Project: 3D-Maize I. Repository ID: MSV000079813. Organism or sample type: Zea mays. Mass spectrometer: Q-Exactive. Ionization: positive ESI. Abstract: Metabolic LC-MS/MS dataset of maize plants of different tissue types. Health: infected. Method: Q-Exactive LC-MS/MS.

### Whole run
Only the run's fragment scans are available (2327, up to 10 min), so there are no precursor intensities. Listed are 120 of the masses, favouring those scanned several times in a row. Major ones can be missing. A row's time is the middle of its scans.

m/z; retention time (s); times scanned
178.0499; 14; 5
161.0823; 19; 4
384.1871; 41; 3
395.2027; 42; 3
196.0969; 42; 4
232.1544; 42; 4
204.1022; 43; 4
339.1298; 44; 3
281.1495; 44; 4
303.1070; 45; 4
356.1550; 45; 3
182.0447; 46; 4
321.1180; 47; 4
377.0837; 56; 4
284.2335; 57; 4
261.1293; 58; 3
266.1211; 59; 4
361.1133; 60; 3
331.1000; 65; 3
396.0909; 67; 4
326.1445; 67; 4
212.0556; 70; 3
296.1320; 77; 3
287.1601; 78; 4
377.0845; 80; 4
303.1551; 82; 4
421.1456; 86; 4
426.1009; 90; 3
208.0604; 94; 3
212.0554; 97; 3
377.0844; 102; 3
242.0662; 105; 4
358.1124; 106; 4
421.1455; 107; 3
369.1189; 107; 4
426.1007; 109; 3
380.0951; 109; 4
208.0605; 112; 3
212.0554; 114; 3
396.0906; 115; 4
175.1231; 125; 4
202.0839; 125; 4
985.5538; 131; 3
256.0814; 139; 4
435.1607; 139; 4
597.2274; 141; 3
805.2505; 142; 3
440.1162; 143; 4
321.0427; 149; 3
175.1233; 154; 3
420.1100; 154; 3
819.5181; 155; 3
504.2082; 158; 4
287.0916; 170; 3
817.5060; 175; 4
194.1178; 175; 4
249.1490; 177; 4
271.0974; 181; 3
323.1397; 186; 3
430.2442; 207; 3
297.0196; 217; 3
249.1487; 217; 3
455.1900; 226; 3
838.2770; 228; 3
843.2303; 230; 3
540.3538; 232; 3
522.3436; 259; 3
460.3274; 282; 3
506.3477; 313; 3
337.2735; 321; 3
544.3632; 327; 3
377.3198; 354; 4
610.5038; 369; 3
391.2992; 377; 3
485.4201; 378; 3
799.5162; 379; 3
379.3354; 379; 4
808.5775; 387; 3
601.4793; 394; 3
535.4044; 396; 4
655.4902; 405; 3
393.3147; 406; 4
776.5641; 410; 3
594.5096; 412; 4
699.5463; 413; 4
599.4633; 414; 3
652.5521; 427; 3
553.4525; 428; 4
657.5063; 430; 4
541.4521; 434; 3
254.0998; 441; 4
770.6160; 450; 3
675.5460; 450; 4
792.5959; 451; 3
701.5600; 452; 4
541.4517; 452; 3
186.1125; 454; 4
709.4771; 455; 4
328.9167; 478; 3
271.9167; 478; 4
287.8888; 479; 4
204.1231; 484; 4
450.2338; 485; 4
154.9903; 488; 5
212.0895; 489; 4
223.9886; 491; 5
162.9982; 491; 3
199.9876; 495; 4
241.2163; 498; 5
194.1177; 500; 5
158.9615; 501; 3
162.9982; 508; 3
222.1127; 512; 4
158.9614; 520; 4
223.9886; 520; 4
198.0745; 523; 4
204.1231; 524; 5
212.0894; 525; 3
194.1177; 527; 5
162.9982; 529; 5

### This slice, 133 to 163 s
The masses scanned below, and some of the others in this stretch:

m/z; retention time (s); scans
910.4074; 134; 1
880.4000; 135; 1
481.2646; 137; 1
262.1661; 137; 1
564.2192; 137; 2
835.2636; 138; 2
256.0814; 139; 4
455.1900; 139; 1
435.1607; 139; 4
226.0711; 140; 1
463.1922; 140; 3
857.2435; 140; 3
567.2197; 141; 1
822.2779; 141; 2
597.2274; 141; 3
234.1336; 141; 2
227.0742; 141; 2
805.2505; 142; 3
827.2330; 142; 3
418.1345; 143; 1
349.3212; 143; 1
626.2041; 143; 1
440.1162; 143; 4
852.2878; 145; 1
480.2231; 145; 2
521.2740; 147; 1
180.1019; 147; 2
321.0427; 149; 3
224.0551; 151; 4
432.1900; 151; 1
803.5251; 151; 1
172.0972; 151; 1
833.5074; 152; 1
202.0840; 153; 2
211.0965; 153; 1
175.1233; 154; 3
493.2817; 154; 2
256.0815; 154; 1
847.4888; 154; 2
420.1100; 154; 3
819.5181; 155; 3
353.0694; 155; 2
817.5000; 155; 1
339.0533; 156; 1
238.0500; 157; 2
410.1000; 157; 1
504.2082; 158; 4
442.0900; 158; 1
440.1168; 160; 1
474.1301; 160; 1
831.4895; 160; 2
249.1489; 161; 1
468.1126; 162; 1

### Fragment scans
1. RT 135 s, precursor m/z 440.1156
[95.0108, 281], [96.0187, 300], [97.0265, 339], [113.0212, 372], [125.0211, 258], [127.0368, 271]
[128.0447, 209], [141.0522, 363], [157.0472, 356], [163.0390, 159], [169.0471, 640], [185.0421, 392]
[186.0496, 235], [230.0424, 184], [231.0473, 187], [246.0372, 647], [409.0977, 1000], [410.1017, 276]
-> C17H23NNaO11+; most likely C17H23NO11 as [M+Na]+. No structure assigned. (p = 0.78).
Assigned peaks: 95.0108 = C3H4NaO2+ | 97.0265 = C3H6NaO2+ | 113.0212 = C3H6NaO3+ | 125.0211 = C4H6NaO3+ | 127.0368 = C4H8NaO3+ | 141.0522 = C5H10NaO3+ | 157.0472 = C5H10NaO4+ | 163.0390 = C9H7O3+ | 169.0471 = C6H10NaO4+ | 185.0421 = C6H10NaO5+ | 230.0424 = C10H9NNaO4+ | 231.0473 = C7H12NaO7+ | 246.0372 = C10H9NNaO5+ (C7H14O6 lost) | 409.0977 = C16H20NNaO10+•
Candidates for C17H23NO11 [M+Na]+, with the chance of each: HDM2BOA-glucoside, COc1ccc2c(c1OC)OC(OC1OC(CO)C(O)C(O)C1O)C(=O)N2OC (0.44) | not listed (0.56)

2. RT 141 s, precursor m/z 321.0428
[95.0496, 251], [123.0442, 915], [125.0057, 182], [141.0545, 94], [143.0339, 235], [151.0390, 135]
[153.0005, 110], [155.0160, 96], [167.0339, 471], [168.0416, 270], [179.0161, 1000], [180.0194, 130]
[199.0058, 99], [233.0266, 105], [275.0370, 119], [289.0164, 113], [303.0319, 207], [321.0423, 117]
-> C15H13O6S+; most likely C15H12O6S as [M+H]+. No structure assigned. (p = 0.78).
Assigned peaks: 95.0496 = C6H7O+ | 123.0442 = C7H7O2+ (C8H6O4S lost) | 125.0057 = C6H5OS+ (C9H8O5 lost) | 141.0545 = C7H9O3+ (C8H4O3S lost) | 143.0339 = C6H7O4+ (C9H6O2S lost) | 151.0390 = C8H7O3+ (C7H6O3S lost) | 153.0005 = C7H5O2S+ (C8H8O4 lost) | 155.0160 = C7H7O2S+ (C8H6O4 lost) | 167.0339 = C8H7O4+ (C7H6O2S lost) | 168.0416 = C8H8O4+• | 179.0161 = C9H7O2S+ (C6H6O4 lost) | 199.0058 = C8H7O4S+ (C7H6O2 lost) | 233.0266 = C12H9O3S+ (C3H4O3 lost) | 275.0370 = C14H11O4S+ (CH2O2 lost) | 289.0164 = C14H9O5S+ (CH4O lost) | 303.0319 = C15H11O5S+ (H2O lost) | 321.0423 = C15H13O6S+ precursor

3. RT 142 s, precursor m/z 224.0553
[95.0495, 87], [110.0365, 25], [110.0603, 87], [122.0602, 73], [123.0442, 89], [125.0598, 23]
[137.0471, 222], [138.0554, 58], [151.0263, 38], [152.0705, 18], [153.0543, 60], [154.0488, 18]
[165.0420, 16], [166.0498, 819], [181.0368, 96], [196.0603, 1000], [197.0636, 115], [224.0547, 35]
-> Ion formula C10H10NO5+; adduct and structure open. (p = 0.99).
Assigned peaks: 95.0495 = C6H7O+ (C4H3NO4 lost) | 110.0603 = C6H8NO+ (C4H2O4 lost) | 122.0602 = C7H8NO+ (C3H2O4 lost) | 123.0442 = C7H7O2+ (C3H3NO3 lost) | 137.0471 = C7H7NO2+• | 138.0554 = C7H8NO2+ (C3H2O3 lost) | 153.0543 = C8H9O3+ (C2HNO2 lost) | 166.0498 = C8H8NO3+ (C2H2O2 lost) | 196.0603 = C9H10NO4+ (CO lost) | 224.0547 = C10H10NO5+ precursor

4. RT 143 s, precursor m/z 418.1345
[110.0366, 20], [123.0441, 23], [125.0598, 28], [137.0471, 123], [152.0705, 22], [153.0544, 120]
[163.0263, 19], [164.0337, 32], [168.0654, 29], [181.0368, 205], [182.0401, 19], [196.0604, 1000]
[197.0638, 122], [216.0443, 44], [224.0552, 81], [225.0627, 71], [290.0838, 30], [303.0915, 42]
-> Comes out with scan 1, and the two masses fit one molecule, C17H23NO11, as [M+Na]+ there and [M+H]+ here. That would make the ion C17H24NO11+.
Assigned peaks: 137.0471 = C7H7NO2+• | 153.0544 = C8H9O3+ | 181.0368 = C8H7NO4+• | 196.0604 = C9H10NO4+ | 224.0552 = C10H10NO5+ (C7H14O6 lost)
Candidates for C17H23NO11 [M+H]+, with the chance of each: HDM2BOA-glucoside, COc1ccc2c(c1OC)OC(OC1OC(CO)C(O)C(O)C1O)C(=O)N2OC (0.44) | not listed (0.56)

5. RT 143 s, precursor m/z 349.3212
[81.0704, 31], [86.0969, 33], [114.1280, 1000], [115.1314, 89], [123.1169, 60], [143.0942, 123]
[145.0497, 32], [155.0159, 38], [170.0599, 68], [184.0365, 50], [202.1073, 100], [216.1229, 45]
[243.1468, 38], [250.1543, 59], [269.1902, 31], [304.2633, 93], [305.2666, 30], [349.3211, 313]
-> Tentative composition C22H41N2O+. (p = 0.84).
Assigned peaks: 114.1280 = C7H16N+ | 123.1169 = C9H15+ | 304.2633 = C20H34NO+ (C2H7N lost) | 349.3211 = C22H41N2O+ precursor
Candidates for C22H40N2O [M+H]+, with the chance of each: CC1CCC2C13CCC1(C)OC2(C)C(NCCCCCN(C)C)C1C3 (0.15) | CCCC1=C2NC(CCC)(CCC)CC2NC(CCC)(CCC)C1=O (0.03) | not listed (0.82)

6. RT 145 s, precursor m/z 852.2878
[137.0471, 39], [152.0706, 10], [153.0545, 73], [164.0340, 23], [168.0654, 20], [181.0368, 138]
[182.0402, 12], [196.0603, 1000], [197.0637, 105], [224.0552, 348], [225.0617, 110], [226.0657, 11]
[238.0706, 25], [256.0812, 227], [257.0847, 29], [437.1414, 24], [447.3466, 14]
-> C34H50N3O22+; most likely C17H23NO11 as [2M+NH4]+. No structure assigned. Another ion of the same compound would help confirm this. (p = 0.72).
Assigned peaks: 153.0545 = C8H9O3+ | 181.0368 = C8H7NO4+• | 196.0603 = C9H10NO4+ | 224.0552 = C10H10NO5+ | 225.0617 = C7H13O8+ | 256.0812 = C11H14NO6+

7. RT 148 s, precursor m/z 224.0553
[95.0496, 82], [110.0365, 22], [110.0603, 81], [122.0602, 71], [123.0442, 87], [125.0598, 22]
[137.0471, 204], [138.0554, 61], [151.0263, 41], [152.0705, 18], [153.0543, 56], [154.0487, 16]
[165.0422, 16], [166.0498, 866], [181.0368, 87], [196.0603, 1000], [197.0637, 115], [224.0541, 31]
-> Ion formula C10H10NO5+; adduct and structure open. (p = 0.99).
Assigned peaks: 95.0496 = C6H7O+ (C4H3NO4 lost) | 110.0603 = C6H8NO+ (C4H2O4 lost) | 122.0602 = C7H8NO+ (C3H2O4 lost) | 123.0442 = C7H7O2+ (C3H3NO3 lost) | 137.0471 = C7H7NO2+• | 138.0554 = C7H8NO2+ (C3H2O3 lost) | 153.0543 = C8H9O3+ (C2HNO2 lost) | 166.0498 = C8H8NO3+ (C2H2O2 lost) | 196.0603 = C9H10NO4+ (CO lost) | 224.0541 = C10H10NO5+ precursor

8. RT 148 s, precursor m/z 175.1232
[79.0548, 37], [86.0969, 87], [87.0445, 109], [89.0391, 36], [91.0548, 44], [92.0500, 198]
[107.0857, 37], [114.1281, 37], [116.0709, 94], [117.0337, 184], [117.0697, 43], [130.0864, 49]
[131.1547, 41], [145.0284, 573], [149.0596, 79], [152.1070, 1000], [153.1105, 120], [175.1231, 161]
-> Tentative composition C11H15N2+. The call may need more than this one scan. Much of the strong signal is not assigned to this ion.

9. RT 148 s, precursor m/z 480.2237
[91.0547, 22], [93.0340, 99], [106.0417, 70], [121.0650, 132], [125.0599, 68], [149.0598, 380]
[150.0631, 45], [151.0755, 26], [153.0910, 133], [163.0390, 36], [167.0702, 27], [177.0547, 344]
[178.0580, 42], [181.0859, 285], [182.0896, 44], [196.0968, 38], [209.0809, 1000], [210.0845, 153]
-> C24H34NO9+; most likely C24H30O9 as [M+NH4]+. No structure assigned. (p = 0.96).
Assigned peaks: 93.0340 = C6H5O+ | 121.0650 = C8H9O+ | 125.0599 = C7H9O2+ | 149.0598 = C9H9O2+ | 153.0910 = C9H13O2+ | 177.0547 = C10H9O3+ | 181.0859 = C10H13O3+ | 209.0809 = C11H13O4+

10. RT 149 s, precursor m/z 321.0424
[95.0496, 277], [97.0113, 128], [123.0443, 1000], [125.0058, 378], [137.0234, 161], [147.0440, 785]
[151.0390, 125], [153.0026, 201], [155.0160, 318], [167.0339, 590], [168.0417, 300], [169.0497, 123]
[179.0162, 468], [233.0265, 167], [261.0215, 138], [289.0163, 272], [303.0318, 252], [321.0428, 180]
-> C15H13O6S+; most likely C15H12O6S as [M+H]+. No structure assigned. (p = 0.77).
Assigned peaks: 95.0496 = C6H7O+ | 97.0113 = C5H5S+ | 123.0443 = C7H7O2+ (C8H6O4S lost) | 125.0058 = C6H5OS+ (C9H8O5 lost) | 137.0234 = C7H5O3+ (C8H8O3S lost) | 147.0440 = C9H7O2+ (C6H6O4S lost) | 151.0390 = C8H7O3+ (C7H6O3S lost) | 155.0160 = C7H7O2S+ (C8H6O4 lost) | 167.0339 = C8H7O4+ (C7H6O2S lost) | 168.0417 = C8H8O4+• | 169.0497 = C8H9O4+ (C7H4O2S lost) | 179.0162 = C9H7O2S+ (C6H6O4 lost) | 233.0265 = C12H9O3S+ (C3H4O3 lost) | 261.0215 = C13H9O4S+ (C2H4O2 lost) | 289.0163 = C14H9O5S+ (CH4O lost) | 303.0318 = C15H11O5S+ (H2O lost) | 321.0428 = C15H13O6S+ precursor

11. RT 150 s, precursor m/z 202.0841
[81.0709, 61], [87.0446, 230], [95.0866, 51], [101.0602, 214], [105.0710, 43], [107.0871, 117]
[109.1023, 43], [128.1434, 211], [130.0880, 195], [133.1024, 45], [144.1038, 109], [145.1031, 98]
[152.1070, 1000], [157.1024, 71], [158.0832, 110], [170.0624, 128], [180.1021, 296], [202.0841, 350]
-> Ion formula C10H13NNaO2+; adduct and structure open. Another ion of the same compound would help confirm this. Much of the strong signal is not assigned to this ion.

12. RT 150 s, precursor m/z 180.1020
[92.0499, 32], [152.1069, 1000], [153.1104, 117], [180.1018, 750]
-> Tentatively fusaric acid, CCCCc1ccc(C(=O)O)nc1 (C10H13NO2, [M+H]+). (p = 0.57). Likely class: Pyridines and derivatives.
Assigned peaks: 152.1069 = C9H14NO+ (CO lost) | 180.1018 = C10H14NO2+ precursor
Candidates for C10H13NO2 [M+H]+, with the chance of each: fusaric acid, CCCCc1ccc(C(=O)O)nc1 (0.57) | not listed (0.43)

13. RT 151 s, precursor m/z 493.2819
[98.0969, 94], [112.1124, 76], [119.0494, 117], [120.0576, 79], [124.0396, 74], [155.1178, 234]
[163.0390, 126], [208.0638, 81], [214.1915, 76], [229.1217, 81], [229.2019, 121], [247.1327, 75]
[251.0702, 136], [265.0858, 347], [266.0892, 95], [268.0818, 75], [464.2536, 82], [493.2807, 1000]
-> [M+H]+ of C28H36N4O4; a weak lead is O=C1C2c3cc(ccc3OC2c2ccc(O)cc2)C2CC(O)=NCCCN1CCCCNCCCN2 or something close to it. (p = 0.51). Likely class: 2-arylbenzofuran flavonoids.
Assigned peaks: 98.0969 = C6H12N+ | 112.1124 = C7H14N+ | 119.0494 = C8H7O+ | 120.0576 = C8H8O+• | 124.0396 = C6H6NO2+ | 155.1178 = C8H15N2O+ | 163.0390 = C9H7O3+ | 208.0638 = C13H8N2O+• | 214.1915 = C11H24N3O+ | 229.1217 = C13H15N3O+• | 229.2019 = C11H25N4O+ | 247.1327 = C15H19O3+ | 251.0702 = C16H11O3+ | 265.0858 = C17H13O3+ | 464.2536 = C27H34N3O4+ (CH3N lost) | 493.2807 = C28H37N4O4+ precursor
Candidates for C28H36N4O4 [M+H]+, with the chance of each: O=C1C2c3cc(ccc3OC2c2ccc(O)cc2)C2CC(O)=NCCCN1CCCCNCCCN2 (0.37) | O=C1CC2NCCCCNCCCN(CCCN1)C(=O)C1c3cc2ccc3OC1c1ccc(O)cc1 (0.08) | O=C1CC2NCCCNCCCCN(CCCN1)C(=O)C=Cc1ccc(O)c(c1)Oc1ccc2cc1 (0.08) | O=C1CC2NCCCNCCCCN(CCCN1)C(=O)C1c3c(cccc32)OC1c1ccc(O)cc1 (0.06) | not listed (0.41)

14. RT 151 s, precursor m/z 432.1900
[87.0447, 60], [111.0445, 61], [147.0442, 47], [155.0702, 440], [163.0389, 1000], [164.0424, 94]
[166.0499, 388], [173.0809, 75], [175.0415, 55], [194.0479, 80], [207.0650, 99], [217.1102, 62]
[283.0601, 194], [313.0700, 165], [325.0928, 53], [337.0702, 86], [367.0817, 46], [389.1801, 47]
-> Small ions: 111.0445 C6H7O2+, 87.0447 C4H7O2+.

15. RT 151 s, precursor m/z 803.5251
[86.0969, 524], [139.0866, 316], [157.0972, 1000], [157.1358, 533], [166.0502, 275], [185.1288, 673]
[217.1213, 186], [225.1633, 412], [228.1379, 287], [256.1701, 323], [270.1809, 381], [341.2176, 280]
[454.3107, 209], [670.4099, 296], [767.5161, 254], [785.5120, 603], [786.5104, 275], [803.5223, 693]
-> Small ions: 86.0969 C5H12N+. Commonly read as 86.0969 (leucine or isoleucine immonium), though other structures fit.

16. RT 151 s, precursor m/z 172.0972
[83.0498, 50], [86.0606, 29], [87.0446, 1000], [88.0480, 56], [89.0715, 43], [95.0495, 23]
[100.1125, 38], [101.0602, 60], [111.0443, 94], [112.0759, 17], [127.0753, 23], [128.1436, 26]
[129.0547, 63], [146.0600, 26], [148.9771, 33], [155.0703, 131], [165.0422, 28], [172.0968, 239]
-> Ion formula C8H14NO3+; adduct and structure open. (p = 0.99).
Assigned peaks: 83.0498 = C5H7O+ (C3H7NO2 lost) | 87.0446 = C4H7O2+ (C4H7NO lost) | 101.0602 = C5H9O2+ (C3H5NO lost) | 111.0443 = C6H7O2+ (C2H7NO lost) | 129.0547 = C6H9O3+ (C2H5N lost) | 155.0703 = C8H11O3+ (NH3 lost) | 172.0968 = C8H14NO3+ precursor

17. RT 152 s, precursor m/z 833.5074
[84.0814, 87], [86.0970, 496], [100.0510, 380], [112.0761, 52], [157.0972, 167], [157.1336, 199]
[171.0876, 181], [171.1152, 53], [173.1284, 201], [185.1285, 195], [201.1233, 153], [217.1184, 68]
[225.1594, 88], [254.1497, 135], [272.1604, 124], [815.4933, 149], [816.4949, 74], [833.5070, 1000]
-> Small ions: 171.0876 C6H11N4O2+, 112.0761 C6H10NO+, 100.0510 C3H6N3O+, 86.0970 C5H12N+, 84.0814 C5H10N+. Commonly read as 86.0970 (leucine or isoleucine immonium), 84.0814 (lysine or pipecolate immonium), though other structures fit.

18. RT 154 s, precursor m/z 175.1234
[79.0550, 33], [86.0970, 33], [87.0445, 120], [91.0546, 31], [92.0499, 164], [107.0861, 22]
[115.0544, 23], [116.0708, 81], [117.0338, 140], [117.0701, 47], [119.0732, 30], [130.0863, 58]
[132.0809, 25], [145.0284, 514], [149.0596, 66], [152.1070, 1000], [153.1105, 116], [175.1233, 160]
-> Small ions: 92.0499 C6H6N+.

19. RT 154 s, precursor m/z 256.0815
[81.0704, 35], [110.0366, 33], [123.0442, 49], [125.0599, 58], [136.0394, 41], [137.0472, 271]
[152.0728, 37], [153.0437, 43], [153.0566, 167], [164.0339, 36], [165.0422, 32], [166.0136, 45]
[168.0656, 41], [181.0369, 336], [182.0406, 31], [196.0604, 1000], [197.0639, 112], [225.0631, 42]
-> C11H14NO6+; most likely C11H13NO6 as [M+H]+. No structure assigned. (p = 0.98).
Assigned peaks: 123.0442 = C7H7O2+ (C4H7NO4 lost) | 125.0599 = C7H9O2+ (C4H5NO4 lost) | 136.0394 = C7H6NO2+ (C4H8O4 lost) | 137.0472 = C7H7NO2+• | 166.0136 = C7H4NO4+ (C4H10O2 lost) | 168.0656 = C8H10NO3+ (C3H4O3 lost) | 181.0369 = C8H7NO4+• | 196.0604 = C9H10NO4+ (C2H4O2 lost)

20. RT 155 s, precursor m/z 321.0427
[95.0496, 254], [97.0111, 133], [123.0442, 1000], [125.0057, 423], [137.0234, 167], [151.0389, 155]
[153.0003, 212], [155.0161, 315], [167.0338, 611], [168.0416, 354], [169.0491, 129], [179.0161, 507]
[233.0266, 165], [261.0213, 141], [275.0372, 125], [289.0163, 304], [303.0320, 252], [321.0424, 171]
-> C15H13O6S+; most likely C15H12O6S as [M+H]+. No structure assigned. (p = 0.78).
Assigned peaks: 95.0496 = C6H7O+ | 97.0111 = C5H5S+ | 123.0442 = C7H7O2+ (C8H6O4S lost) | 125.0057 = C6H5OS+ (C9H8O5 lost) | 137.0234 = C7H5O3+ (C8H8O3S lost) | 151.0389 = C8H7O3+ (C7H6O3S lost) | 153.0003 = C7H5O2S+ (C8H8O4 lost) | 155.0161 = C7H7O2S+ (C8H6O4 lost) | 167.0338 = C8H7O4+ (C7H6O2S lost) | 168.0416 = C8H8O4+• | 169.0491 = C8H9O4+ (C7H4O2S lost) | 179.0161 = C9H7O2S+ (C6H6O4 lost) | 233.0266 = C12H9O3S+ (C3H4O3 lost) | 261.0213 = C13H9O4S+ (C2H4O2 lost) | 275.0372 = C14H11O4S+ (CH2O2 lost) | 289.0163 = C14H9O5S+ (CH4O lost) | 303.0320 = C15H11O5S+ (H2O lost) | 321.0424 = C15H13O6S+ precursor

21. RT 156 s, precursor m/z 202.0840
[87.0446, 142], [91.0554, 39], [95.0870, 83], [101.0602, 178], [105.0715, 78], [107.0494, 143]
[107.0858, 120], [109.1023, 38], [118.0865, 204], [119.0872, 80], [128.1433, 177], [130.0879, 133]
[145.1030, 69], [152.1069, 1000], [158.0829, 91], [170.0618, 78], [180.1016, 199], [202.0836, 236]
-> Ion formula C10H13NNaO2+; adduct and structure open. Another ion of the same compound would help confirm this. Much of the strong signal is not assigned to this ion.

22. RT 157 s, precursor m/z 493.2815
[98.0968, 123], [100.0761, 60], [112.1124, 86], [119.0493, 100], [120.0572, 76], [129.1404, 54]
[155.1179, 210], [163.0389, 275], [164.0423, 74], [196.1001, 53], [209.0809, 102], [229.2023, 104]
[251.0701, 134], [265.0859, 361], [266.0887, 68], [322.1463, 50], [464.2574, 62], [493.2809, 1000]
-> [M+H]+ of C28H36N4O4; a weak lead is O=C1C2c3cc(ccc3OC2c2ccc(O)cc2)C2CC(O)=NCCCN1CCCCNCCCN2 or something close to it. A better scan would help confirm this. (p = 0.51).
Assigned peaks: 98.0968 = C6H12N+ | 100.0761 = C5H10NO+ | 112.1124 = C7H14N+ | 119.0493 = C8H7O+ | 120.0572 = C8H8O+• | 155.1179 = C8H15N2O+ | 163.0389 = C9H7O3+ | 196.1001 = C13H12N2+• | 209.0809 = C11H13O4+ | 229.2023 = C11H25N4O+ | 251.0701 = C16H11O3+ | 265.0859 = C17H13O3+ | 464.2574 = C27H34N3O4+ (CH3N lost) | 493.2809 = C28H37N4O4+ precursor
Candidates for C28H36N4O4 [M+H]+, with the chance of each: O=C1C2c3cc(ccc3OC2c2ccc(O)cc2)C2CC(O)=NCCCN1CCCCNCCCN2 (0.30) | O=C1CC2NCCCCNCCCN(CCCN1)C(=O)C1c3cc2ccc3OC1c1ccc(O)cc1 (0.07) | O=C1CC2NCCCNCCCCN(CCCN1)C(=O)C=Cc1ccc(O)c(c1)Oc1ccc2cc1 (0.06) | O=C1CC2NCCCNCCCCN(CCCN1)C(=O)C1c3c(cccc32)OC1c1ccc(O)cc1 (0.05) | not listed (0.52)

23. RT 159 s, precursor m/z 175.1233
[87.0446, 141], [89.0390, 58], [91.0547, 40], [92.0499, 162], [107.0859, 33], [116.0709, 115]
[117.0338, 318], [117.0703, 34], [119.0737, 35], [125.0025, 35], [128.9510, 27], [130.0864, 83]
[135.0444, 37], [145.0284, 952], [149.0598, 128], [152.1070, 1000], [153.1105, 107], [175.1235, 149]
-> Small ions: 92.0499 C6H6N+, 89.0390 C7H5+.

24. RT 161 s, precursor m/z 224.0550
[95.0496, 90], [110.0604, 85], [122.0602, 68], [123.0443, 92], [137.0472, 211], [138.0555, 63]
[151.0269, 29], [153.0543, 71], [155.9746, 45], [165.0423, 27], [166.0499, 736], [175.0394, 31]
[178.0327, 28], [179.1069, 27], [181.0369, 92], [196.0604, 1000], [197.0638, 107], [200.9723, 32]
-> Ion formula C10H10NO5+; adduct and structure open. (p = 0.99).
Assigned peaks: 95.0496 = C6H7O+ (C4H3NO4 lost) | 110.0604 = C6H8NO+ (C4H2O4 lost) | 122.0602 = C7H8NO+ (C3H2O4 lost) | 123.0443 = C7H7O2+ (C3H3NO3 lost) | 137.0472 = C7H7NO2+• | 138.0555 = C7H8NO2+ (C3H2O3 lost) | 153.0543 = C8H9O3+ (C2HNO2 lost) | 166.0499 = C8H8NO3+ (C2H2O2 lost) | 196.0604 = C9H10NO4+ (CO lost)
Candidates, with the chance of each: 6,7-dimethoxy-4H-1,4-benzoxazine-2,3-dione, COc1cc2[nH]c(=O)c(=O)oc2cc1OC as [M+H]+ (0.07) | 2,4-Dihydroxy-7,8-dimethoxy-2H-1,4-benzoxazin-3(4H)-one, COc1ccc2c(c1OC)OC(O)C(=O)N2O as [M+H-H2O]+ (0.06) | not listed (0.87)

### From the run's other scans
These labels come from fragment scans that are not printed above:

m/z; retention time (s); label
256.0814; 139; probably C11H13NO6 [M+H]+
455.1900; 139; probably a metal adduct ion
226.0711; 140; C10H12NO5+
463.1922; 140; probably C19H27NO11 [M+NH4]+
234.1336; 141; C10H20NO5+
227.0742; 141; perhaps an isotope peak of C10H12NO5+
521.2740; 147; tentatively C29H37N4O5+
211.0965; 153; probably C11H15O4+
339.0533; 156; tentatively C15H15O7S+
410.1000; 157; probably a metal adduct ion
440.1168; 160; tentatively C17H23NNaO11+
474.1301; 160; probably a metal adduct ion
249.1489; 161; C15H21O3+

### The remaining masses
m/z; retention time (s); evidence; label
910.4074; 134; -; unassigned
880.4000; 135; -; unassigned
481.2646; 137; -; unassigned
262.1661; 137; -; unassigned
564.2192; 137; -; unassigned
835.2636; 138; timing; probably [2M+H]+ of the molecule that gives 418.1345 (C17H23NO11)
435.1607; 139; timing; probably [M+NH4]+ of the molecule that gives 418.1345 (C17H23NO11)
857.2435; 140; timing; probably [2M+Na]+ of the molecule that gives 418.1345 (C17H23NO11)
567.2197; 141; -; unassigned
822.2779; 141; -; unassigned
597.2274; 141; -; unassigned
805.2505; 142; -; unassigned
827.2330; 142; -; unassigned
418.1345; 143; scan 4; probably C17H23NO11 [M+H]+
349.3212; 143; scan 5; tentatively C22H41N2O+
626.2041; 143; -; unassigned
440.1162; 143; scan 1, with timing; probably [M+Na]+ of the molecule that gives 418.1345 (C17H23NO11)
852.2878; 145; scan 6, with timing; probably [2M+NH4]+ of the molecule that gives 418.1345 (C17H23NO11)
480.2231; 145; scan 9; probably C24H30O9 [M+NH4]+
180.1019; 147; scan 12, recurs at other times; tentatively fusaric acid, C10H13NO2 [M+H]+ (perhaps background, or a peak's tail)
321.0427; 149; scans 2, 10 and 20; probably C15H12O6S [M+H]+
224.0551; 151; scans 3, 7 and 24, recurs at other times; C10H10NO5+ (perhaps background, or a peak's tail)
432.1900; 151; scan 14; unassigned
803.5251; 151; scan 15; unassigned
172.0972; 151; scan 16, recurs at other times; C8H14NO3+ (perhaps background, or a peak's tail)
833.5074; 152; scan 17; unassigned
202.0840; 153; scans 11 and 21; probably C10H13NNaO2+ (the spectrum may be mixed)
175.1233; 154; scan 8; tentatively C11H15N2+ (the spectrum may be mixed)
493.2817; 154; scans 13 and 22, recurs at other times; tentatively O=C1C2c3cc(ccc3OC2c2ccc(O)cc2)C2CC(O)=NCCCN1CCCCNCCCN2 or an isomer, C28H36N4O4 [M+H]+ (perhaps background, or a peak's tail)
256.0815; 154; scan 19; probably C11H13NO6 [M+H]+
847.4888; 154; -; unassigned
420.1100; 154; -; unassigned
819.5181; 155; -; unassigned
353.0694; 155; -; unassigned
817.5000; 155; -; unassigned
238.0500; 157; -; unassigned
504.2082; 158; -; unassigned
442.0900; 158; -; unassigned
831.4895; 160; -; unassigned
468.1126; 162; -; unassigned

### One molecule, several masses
- At 143 s, 6 masses probably come from one molecule, C17H23NO11: 418.1345 [M+H]+, 440.1162 [M+Na]+, 435.1607 [M+NH4]+, 835.2636 [2M+H]+, 857.2435 [2M+Na]+ and 852.2878 [2M+NH4]+.